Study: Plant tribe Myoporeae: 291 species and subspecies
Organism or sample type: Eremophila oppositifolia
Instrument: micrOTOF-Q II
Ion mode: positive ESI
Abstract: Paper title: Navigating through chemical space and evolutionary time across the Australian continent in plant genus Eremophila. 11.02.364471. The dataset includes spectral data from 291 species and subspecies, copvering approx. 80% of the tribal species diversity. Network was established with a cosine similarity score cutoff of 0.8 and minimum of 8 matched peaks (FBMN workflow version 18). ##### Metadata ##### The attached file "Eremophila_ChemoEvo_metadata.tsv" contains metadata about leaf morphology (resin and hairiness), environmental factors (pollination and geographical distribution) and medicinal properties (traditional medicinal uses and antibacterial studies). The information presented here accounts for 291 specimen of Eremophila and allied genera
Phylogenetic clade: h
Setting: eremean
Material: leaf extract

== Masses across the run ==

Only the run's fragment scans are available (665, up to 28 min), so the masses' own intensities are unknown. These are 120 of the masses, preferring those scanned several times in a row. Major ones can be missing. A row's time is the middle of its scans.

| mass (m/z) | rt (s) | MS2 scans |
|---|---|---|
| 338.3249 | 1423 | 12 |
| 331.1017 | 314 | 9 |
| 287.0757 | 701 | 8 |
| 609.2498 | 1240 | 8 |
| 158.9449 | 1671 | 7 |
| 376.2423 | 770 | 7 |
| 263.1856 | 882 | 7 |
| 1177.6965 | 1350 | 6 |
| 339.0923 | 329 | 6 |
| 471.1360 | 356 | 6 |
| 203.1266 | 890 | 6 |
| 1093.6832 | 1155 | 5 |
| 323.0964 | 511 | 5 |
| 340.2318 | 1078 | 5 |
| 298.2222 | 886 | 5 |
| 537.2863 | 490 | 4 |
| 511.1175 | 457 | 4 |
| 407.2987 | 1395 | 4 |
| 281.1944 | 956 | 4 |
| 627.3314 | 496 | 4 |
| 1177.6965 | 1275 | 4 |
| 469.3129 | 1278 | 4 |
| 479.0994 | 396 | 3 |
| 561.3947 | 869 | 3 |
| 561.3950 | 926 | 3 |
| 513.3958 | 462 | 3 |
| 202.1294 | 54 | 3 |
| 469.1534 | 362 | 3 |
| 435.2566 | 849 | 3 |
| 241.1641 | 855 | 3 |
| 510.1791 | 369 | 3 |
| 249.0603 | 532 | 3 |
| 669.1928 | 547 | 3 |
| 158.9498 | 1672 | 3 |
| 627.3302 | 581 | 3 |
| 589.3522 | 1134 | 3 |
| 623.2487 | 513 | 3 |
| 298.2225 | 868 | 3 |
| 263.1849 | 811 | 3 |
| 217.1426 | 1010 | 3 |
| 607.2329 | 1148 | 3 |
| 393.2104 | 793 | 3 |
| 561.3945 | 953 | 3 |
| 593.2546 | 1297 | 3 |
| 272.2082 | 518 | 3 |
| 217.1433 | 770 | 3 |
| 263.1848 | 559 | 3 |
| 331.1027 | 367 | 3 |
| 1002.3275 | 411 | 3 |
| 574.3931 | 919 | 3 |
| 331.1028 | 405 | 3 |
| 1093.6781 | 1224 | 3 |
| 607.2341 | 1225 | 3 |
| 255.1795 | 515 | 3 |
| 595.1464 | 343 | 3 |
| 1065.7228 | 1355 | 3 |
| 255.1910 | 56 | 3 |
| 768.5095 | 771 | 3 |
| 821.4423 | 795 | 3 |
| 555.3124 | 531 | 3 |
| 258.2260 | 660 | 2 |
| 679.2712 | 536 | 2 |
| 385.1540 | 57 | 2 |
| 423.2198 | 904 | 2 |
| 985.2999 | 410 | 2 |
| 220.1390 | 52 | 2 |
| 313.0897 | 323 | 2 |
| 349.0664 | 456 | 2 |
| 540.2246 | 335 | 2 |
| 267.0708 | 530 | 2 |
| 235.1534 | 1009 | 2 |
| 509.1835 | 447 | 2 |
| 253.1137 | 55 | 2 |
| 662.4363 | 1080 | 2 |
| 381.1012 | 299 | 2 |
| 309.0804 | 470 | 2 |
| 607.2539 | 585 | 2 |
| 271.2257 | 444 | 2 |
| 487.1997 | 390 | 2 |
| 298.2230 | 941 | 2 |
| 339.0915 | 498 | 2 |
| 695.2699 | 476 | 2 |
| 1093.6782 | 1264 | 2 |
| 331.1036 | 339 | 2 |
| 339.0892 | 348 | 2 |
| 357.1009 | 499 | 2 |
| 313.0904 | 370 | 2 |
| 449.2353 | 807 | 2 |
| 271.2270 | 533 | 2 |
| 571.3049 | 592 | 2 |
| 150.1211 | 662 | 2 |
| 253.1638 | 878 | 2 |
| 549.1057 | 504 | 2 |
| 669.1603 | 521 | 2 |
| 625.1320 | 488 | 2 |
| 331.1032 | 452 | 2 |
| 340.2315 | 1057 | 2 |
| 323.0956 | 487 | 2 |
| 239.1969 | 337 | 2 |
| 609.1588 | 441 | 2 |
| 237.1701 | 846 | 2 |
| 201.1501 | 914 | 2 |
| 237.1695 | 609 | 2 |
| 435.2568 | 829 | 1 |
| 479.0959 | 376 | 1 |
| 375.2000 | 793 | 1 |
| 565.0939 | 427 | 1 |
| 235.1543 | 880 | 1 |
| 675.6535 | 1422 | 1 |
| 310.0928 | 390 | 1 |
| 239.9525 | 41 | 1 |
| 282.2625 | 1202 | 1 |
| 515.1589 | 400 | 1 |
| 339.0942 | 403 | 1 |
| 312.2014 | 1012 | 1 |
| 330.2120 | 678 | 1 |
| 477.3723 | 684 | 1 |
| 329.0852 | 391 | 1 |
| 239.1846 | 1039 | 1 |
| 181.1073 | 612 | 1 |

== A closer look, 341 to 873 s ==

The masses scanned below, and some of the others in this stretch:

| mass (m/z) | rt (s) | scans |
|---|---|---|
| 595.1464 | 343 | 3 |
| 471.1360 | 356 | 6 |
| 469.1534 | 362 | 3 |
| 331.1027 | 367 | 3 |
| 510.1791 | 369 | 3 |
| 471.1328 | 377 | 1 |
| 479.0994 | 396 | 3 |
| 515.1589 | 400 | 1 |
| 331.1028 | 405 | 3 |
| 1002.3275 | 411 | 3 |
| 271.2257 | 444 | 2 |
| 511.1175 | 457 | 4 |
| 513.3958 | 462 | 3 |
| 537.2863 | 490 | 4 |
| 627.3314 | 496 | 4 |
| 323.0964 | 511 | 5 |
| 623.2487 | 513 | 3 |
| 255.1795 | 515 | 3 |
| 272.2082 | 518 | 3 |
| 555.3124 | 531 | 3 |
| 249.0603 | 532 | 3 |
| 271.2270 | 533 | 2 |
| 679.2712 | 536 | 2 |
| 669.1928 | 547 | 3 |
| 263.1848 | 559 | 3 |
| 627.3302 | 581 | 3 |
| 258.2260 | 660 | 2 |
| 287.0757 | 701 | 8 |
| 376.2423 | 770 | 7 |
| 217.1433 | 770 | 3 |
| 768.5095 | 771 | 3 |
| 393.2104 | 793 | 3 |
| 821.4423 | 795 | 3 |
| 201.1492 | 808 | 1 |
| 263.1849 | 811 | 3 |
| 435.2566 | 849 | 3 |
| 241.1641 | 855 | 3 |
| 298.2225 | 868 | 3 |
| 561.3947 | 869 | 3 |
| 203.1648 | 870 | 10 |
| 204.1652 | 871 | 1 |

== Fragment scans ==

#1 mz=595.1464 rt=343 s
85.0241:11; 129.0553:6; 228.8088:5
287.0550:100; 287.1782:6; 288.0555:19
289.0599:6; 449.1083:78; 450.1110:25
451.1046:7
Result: Likely formula C30H26O13 ([M+H]+, ion C30H27O13+).
Assigned peaks: 129.0553 C6H9O3+; 287.0550 C15H11O6+; 287.1782 C22H23+; 449.1083 C21H21O11+ loss of C9H6O2; 451.1046 C24H19O9+ loss of C6H8O4
Structure candidates for C30H26O13 [M+H]+, most likely first: Tiliroside, O=C(C=Cc1ccc(O)cc1)OCC1OC(Oc2c(-c3ccc(O)cc3)oc3cc(O)cc(O)c3c2=O)C(O)C(O)C1O (0.10); buddlenoid A, O=C(C=Cc1ccc(O)cc1)OCC1OC(Oc2cc(O)c3c(=O)c(O)c(-c4ccc(O)cc4)oc3c2)C(O)C(O)C1O (0.05); O=C(C=Cc1ccc(O)cc1)OCC1OC(Oc2cc3c(O)cc(=O)cc-3oc2-c2ccc(O)c(O)c2)C(O)C(O)C1O (0.04); 7-O-(4-Hydroxycinnamoyl) astragalin, O=C(C=Cc1ccc(O)cc1)Oc1cc(O)c2c(=O)c(OC3OC(CO)C(O)C(O)C3O)c(-c3ccc(O)cc3)oc2c1 (0.03); something else (0.78)

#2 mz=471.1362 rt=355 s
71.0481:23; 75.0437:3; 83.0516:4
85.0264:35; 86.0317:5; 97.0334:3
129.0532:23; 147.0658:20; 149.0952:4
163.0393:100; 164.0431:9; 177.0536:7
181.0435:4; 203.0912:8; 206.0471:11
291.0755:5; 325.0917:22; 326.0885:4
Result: Likely metal adduct ion.

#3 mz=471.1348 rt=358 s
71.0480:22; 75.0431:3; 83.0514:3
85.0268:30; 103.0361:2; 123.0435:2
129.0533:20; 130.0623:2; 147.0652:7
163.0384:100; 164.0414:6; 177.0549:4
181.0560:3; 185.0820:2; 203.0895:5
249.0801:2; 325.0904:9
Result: Likely metal adduct ion.

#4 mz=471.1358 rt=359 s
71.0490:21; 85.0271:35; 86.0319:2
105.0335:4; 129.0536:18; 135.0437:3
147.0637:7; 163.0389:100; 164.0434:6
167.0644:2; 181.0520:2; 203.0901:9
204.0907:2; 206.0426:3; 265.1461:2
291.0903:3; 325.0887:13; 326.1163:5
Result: Likely metal adduct ion.

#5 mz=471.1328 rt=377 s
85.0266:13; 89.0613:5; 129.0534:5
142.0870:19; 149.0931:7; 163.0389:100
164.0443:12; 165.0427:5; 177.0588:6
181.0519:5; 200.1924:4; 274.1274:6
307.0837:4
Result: Likely metal adduct ion.

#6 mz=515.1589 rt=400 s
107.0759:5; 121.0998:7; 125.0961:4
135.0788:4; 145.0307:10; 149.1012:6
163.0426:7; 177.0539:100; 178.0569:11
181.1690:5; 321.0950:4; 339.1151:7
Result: Tentative composition C26H27O11+.
Assigned peaks: 121.0998 C9H13+; 177.0539 C10H9O3+
Structure candidates for C26H28O12 [M+H-H2O]+, most likely first: COc1cc(C=CC(=O)OC2C(O)C(O)C(O)C(OC(=O)C=Cc3ccc(O)c(OC)c3)C2O)ccc1O (0.09); COc1cc(C=CC(=O)OC2C(O)C(O)C(OC(=O)C=Cc3ccc(O)c(OC)c3)C(O)C2O)ccc1O (0.06); something else (0.85)

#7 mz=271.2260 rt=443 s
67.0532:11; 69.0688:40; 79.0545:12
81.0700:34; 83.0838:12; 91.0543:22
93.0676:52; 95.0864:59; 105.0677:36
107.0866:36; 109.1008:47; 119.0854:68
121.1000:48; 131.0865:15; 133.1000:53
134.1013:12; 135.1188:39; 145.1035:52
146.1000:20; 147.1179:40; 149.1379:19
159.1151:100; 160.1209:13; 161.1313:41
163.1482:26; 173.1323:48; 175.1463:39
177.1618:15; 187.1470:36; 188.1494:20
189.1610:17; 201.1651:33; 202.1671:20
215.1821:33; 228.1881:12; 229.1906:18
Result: Tentative composition C16H31O3+.
Assigned peaks: 67.0532 C5H7+; 69.0688 C5H9+; 79.0545 C6H7+; 81.0700 C6H9+ loss of C10H22O3; 83.0838 C6H11+ loss of C10H20O3; 91.0543 C7H7+; 95.0864 C7H11+ loss of C9H20O3; 107.0866 C8H11+; 109.1008 C8H13+ loss of C8H18O3; 119.0854 C9H11+; 121.1000 C9H13+; 131.0865 C10H11+; 133.1000 C10H13+; 147.1179 C11H15+; 173.1323 C13H17+; 175.1463 C13H19+; 177.1618 C13H21+; 187.1470 C14H19+; 201.1651 C15H21+

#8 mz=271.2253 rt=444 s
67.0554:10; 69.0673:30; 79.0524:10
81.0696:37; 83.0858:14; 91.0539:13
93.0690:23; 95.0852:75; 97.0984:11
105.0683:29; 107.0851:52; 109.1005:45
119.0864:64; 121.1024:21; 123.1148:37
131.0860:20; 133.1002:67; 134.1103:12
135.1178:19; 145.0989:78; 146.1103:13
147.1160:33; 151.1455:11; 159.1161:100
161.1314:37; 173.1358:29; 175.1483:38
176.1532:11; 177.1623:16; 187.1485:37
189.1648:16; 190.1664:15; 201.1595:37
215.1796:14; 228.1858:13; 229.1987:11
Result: The ion is C16H31O3+.
Assigned peaks: 67.0554 C5H7+; 79.0524 C6H7+; 81.0696 C6H9+ loss of C10H22O3; 83.0858 C6H11+ loss of C10H20O3; 91.0539 C7H7+; 93.0690 C7H9+; 95.0852 C7H11+ loss of C9H20O3; 105.0683 C8H9+; 107.0851 C8H11+; 109.1005 C8H13+ loss of C8H18O3; 119.0864 C9H11+; 121.1024 C9H13+; 123.1148 C9H15+ loss of C7H16O3; 131.0860 C10H11+; 133.1002 C10H13+; 135.1178 C10H15+; 147.1160 C11H15+; 175.1483 C13H19+; 177.1623 C13H21+; 187.1485 C14H19+; 189.1648 C14H21+

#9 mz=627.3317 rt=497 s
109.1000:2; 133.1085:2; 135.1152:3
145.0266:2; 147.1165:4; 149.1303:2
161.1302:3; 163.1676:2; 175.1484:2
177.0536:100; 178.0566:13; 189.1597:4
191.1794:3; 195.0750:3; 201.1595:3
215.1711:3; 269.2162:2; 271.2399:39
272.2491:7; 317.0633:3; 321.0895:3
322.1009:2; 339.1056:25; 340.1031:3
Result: Tentative composition C26H48N6NaO10+. This spectrum alone may not be enough to confirm it.
Assigned peaks: 147.1165 C11H15+
Structure candidates for C26H48N6O10 [M+Na]+, most likely first: NCCCCN(O)C(=O)CCC(=O)NCCCCCN(O)C(=O)CCC(=O)NCCCCCN(O)C(=O)CCC(=O)O (0.29); something else (0.71)

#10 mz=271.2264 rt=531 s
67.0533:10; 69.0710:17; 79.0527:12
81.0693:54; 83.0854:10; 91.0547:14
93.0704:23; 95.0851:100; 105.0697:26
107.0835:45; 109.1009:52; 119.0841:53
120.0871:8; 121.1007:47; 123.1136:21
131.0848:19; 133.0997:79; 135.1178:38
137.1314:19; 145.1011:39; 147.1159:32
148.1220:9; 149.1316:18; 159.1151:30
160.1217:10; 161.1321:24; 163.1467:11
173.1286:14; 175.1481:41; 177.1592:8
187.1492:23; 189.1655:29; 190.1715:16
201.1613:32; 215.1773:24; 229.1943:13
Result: Tentative composition C16H31O3+.
Assigned peaks: 67.0533 C5H7+; 69.0710 C5H9+; 79.0527 C6H7+; 81.0693 C6H9+ loss of C10H22O3; 83.0854 C6H11+ loss of C10H20O3; 91.0547 C7H7+; 93.0704 C7H9+; 95.0851 C7H11+ loss of C9H20O3; 105.0697 C8H9+; 109.1009 C8H13+ loss of C8H18O3; 119.0841 C9H11+; 121.1007 C9H13+; 131.0848 C10H11+; 133.0997 C10H13+; 135.1178 C10H15+; 137.1314 C10H17+ loss of C6H14O3; 145.1011 C11H13+; 147.1159 C11H15+; 149.1316 C11H17+; 175.1481 C13H19+; 187.1492 C14H19+; 189.1655 C14H21+; 201.1613 C15H21+

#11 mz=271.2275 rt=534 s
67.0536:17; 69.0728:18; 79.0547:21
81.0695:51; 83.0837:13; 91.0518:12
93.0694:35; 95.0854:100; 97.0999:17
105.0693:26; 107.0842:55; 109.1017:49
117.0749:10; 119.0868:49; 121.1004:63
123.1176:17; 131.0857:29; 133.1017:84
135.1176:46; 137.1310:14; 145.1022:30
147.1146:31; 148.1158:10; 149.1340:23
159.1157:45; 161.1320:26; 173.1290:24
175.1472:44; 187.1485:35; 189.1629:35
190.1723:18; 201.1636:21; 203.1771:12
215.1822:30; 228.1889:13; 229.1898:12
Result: Tentative composition C16H31O3+.
Assigned peaks: 67.0536 C5H7+; 79.0547 C6H7+; 81.0695 C6H9+ loss of C10H22O3; 83.0837 C6H11+ loss of C10H20O3; 93.0694 C7H9+; 95.0854 C7H11+ loss of C9H20O3; 97.0999 C7H13+ loss of C9H18O3; 105.0693 C8H9+; 107.0842 C8H11+; 109.1017 C8H13+ loss of C8H18O3; 119.0868 C9H11+; 121.1004 C9H13+; 123.1176 C9H15+ loss of C7H16O3; 131.0857 C10H11+; 133.1017 C10H13+; 135.1176 C10H15+; 137.1310 C10H17+ loss of C6H14O3; 145.1022 C11H13+; 149.1340 C11H17+; 175.1472 C13H19+; 187.1485 C14H19+; 189.1629 C14H21+; 201.1636 C15H21+; 203.1771 C15H23+

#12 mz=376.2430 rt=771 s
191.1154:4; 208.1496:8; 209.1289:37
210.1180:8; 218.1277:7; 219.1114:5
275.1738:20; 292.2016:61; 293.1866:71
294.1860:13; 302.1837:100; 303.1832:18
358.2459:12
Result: Tentative composition C22H34NO4+. A better scan would help confirm this.

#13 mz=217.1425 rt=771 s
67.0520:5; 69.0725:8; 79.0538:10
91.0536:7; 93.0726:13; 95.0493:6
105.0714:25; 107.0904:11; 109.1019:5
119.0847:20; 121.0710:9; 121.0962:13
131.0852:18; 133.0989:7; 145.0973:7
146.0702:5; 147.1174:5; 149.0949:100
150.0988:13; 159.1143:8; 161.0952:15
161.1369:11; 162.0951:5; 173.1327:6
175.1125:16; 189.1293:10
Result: Tentative composition C11H21O4+.
Assigned peaks: 79.0538 C6H7+; 91.0536 C7H7+; 95.0493 C6H7O+; 105.0714 C8H9+; 109.1019 C8H13+ loss of C3H8O4; 119.0847 C9H11+; 131.0852 C10H11+; 149.0949 C10H13O+

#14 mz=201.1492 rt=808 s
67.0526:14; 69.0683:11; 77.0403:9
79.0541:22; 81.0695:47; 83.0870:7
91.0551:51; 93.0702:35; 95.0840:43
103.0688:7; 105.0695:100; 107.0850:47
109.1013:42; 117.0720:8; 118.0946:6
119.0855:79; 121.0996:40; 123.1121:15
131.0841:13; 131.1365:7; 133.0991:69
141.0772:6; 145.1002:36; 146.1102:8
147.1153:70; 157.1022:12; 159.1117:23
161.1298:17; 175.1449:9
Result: Tentative composition C11H21O3+.
Assigned peaks: 67.0526 C5H7+ loss of C6H14O3; 69.0683 C5H9+ loss of C6H12O3; 77.0403 C6H5+; 79.0541 C6H7+; 81.0695 C6H9+ loss of C5H12O3; 83.0870 C6H11+ loss of C5H10O3; 91.0551 C7H7+; 93.0702 C7H9+; 95.0840 C7H11+ loss of C4H10O3; 105.0695 C8H9+; 107.0850 C8H11+; 109.1013 C8H13+ loss of C3H8O3; 119.0855 C9H11+; 121.0996 C9H13+; 131.0841 C10H11+; 147.1153 C11H15+ loss of 3 H2O

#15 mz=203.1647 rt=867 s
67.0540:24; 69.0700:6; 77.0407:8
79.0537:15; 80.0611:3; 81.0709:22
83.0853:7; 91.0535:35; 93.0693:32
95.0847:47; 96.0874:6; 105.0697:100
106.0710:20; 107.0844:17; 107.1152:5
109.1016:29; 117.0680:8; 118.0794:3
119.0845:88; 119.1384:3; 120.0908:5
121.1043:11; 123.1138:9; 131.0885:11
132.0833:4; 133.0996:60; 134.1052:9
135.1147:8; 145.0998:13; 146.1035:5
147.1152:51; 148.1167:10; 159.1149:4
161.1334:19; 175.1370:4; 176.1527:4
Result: The ion is C11H23O3+. A better scan would help confirm this.
Assigned peaks: 67.0540 C5H7+; 69.0700 C5H9+ loss of C6H14O3; 79.0537 C6H7+; 81.0709 C6H9+; 83.0853 C6H11+ loss of C5H12O3; 91.0535 C7H7+; 93.0693 C7H9+; 95.0847 C7H11+; 105.0697 C8H9+; 107.0844 C8H11+; 109.1016 C8H13+; 119.0845 C9H11+; 133.0996 C10H13+

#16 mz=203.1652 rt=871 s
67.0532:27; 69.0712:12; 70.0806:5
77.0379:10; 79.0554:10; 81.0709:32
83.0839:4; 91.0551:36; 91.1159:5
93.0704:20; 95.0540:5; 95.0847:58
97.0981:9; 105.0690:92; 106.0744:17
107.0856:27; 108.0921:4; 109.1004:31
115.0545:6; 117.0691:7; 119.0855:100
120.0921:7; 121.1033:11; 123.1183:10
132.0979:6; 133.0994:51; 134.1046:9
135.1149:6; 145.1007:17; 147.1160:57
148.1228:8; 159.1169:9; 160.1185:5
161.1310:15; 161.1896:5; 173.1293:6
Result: Tentative composition C11H23O3+. A better scan would help confirm this.
Assigned peaks: 67.0532 C5H7+; 69.0712 C5H9+ loss of C6H14O3; 77.0379 C6H5+; 79.0554 C6H7+; 81.0709 C6H9+; 83.0839 C6H11+ loss of C5H12O3; 91.0551 C7H7+; 93.0704 C7H9+; 95.0847 C7H11+; 105.0690 C8H9+; 107.0856 C8H11+; 109.1004 C8H13+; 119.0855 C9H11+; 123.1183 C9H15+; 133.0994 C10H13+; 135.1149 C10H15+

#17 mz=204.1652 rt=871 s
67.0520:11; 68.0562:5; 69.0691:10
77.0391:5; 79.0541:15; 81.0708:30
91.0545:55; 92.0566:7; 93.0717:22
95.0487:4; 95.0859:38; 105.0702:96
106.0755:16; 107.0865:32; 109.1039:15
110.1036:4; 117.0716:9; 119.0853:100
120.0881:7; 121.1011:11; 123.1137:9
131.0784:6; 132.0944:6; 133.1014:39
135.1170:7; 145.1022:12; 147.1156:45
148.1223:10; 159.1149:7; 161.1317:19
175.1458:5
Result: Tentative composition C11H23O3+. The selected precursor is its M+1 isotope peak.

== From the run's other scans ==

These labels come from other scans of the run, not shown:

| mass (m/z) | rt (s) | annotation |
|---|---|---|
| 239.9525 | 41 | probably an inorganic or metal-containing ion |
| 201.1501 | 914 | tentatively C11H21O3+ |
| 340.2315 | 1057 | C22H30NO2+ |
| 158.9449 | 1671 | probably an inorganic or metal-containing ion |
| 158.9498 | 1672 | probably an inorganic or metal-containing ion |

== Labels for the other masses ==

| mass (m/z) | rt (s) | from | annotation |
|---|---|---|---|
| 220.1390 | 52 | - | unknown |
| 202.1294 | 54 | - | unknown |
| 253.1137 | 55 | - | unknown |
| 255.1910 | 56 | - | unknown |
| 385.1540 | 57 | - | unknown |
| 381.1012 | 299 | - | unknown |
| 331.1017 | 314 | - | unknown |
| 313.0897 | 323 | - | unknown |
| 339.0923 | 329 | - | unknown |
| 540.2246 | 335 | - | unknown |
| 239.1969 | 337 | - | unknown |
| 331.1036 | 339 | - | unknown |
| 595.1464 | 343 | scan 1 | probably C30H26O13 [M+H]+ |
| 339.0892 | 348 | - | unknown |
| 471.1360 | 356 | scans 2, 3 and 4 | probably a metal adduct ion |
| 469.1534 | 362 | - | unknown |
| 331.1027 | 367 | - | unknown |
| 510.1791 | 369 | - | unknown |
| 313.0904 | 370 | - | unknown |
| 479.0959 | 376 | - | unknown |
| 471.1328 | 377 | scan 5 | probably a metal adduct ion |
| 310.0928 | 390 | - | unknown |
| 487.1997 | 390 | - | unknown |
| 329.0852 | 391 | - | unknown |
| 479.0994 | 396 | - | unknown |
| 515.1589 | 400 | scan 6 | tentatively C26H27O11+ |
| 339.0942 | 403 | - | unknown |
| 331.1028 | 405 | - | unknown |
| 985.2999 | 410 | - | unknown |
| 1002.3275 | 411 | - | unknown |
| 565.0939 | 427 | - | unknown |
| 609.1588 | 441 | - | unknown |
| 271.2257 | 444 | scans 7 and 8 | tentatively C16H31O3+ |
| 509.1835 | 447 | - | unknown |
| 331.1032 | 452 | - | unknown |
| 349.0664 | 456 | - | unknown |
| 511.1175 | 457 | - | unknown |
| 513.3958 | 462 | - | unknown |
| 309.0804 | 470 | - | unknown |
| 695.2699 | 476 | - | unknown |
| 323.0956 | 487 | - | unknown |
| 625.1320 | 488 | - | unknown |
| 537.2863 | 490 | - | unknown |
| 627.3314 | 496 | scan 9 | tentatively C26H48N6NaO10+ |
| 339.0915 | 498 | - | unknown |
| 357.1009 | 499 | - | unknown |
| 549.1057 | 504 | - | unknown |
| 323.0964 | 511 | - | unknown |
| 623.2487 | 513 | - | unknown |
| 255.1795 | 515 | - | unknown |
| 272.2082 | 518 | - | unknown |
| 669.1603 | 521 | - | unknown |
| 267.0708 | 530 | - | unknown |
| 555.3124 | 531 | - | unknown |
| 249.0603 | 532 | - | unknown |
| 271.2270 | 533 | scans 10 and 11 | tentatively C16H31O3+ |
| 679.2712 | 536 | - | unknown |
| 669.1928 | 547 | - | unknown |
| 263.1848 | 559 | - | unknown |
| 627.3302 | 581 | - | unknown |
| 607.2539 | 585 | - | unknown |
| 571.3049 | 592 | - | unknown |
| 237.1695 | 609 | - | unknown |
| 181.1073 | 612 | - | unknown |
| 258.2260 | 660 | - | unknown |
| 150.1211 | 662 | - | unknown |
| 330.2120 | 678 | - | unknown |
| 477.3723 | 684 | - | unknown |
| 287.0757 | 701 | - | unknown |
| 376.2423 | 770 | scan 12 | tentatively C22H34NO4+ |
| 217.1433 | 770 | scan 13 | tentatively C11H21O4+ |
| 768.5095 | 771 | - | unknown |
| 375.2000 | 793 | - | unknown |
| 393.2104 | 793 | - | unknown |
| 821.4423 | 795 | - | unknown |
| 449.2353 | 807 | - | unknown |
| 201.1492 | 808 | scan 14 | tentatively C11H21O3+ |
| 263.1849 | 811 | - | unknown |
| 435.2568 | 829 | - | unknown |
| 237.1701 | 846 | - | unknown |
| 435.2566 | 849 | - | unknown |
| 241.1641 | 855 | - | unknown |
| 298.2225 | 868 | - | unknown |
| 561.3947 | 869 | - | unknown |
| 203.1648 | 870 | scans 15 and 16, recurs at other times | probably C11H23O3+ (perhaps background, or a peak's tail) |
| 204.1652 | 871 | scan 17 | perhaps an isotope peak of C11H23O3+ |
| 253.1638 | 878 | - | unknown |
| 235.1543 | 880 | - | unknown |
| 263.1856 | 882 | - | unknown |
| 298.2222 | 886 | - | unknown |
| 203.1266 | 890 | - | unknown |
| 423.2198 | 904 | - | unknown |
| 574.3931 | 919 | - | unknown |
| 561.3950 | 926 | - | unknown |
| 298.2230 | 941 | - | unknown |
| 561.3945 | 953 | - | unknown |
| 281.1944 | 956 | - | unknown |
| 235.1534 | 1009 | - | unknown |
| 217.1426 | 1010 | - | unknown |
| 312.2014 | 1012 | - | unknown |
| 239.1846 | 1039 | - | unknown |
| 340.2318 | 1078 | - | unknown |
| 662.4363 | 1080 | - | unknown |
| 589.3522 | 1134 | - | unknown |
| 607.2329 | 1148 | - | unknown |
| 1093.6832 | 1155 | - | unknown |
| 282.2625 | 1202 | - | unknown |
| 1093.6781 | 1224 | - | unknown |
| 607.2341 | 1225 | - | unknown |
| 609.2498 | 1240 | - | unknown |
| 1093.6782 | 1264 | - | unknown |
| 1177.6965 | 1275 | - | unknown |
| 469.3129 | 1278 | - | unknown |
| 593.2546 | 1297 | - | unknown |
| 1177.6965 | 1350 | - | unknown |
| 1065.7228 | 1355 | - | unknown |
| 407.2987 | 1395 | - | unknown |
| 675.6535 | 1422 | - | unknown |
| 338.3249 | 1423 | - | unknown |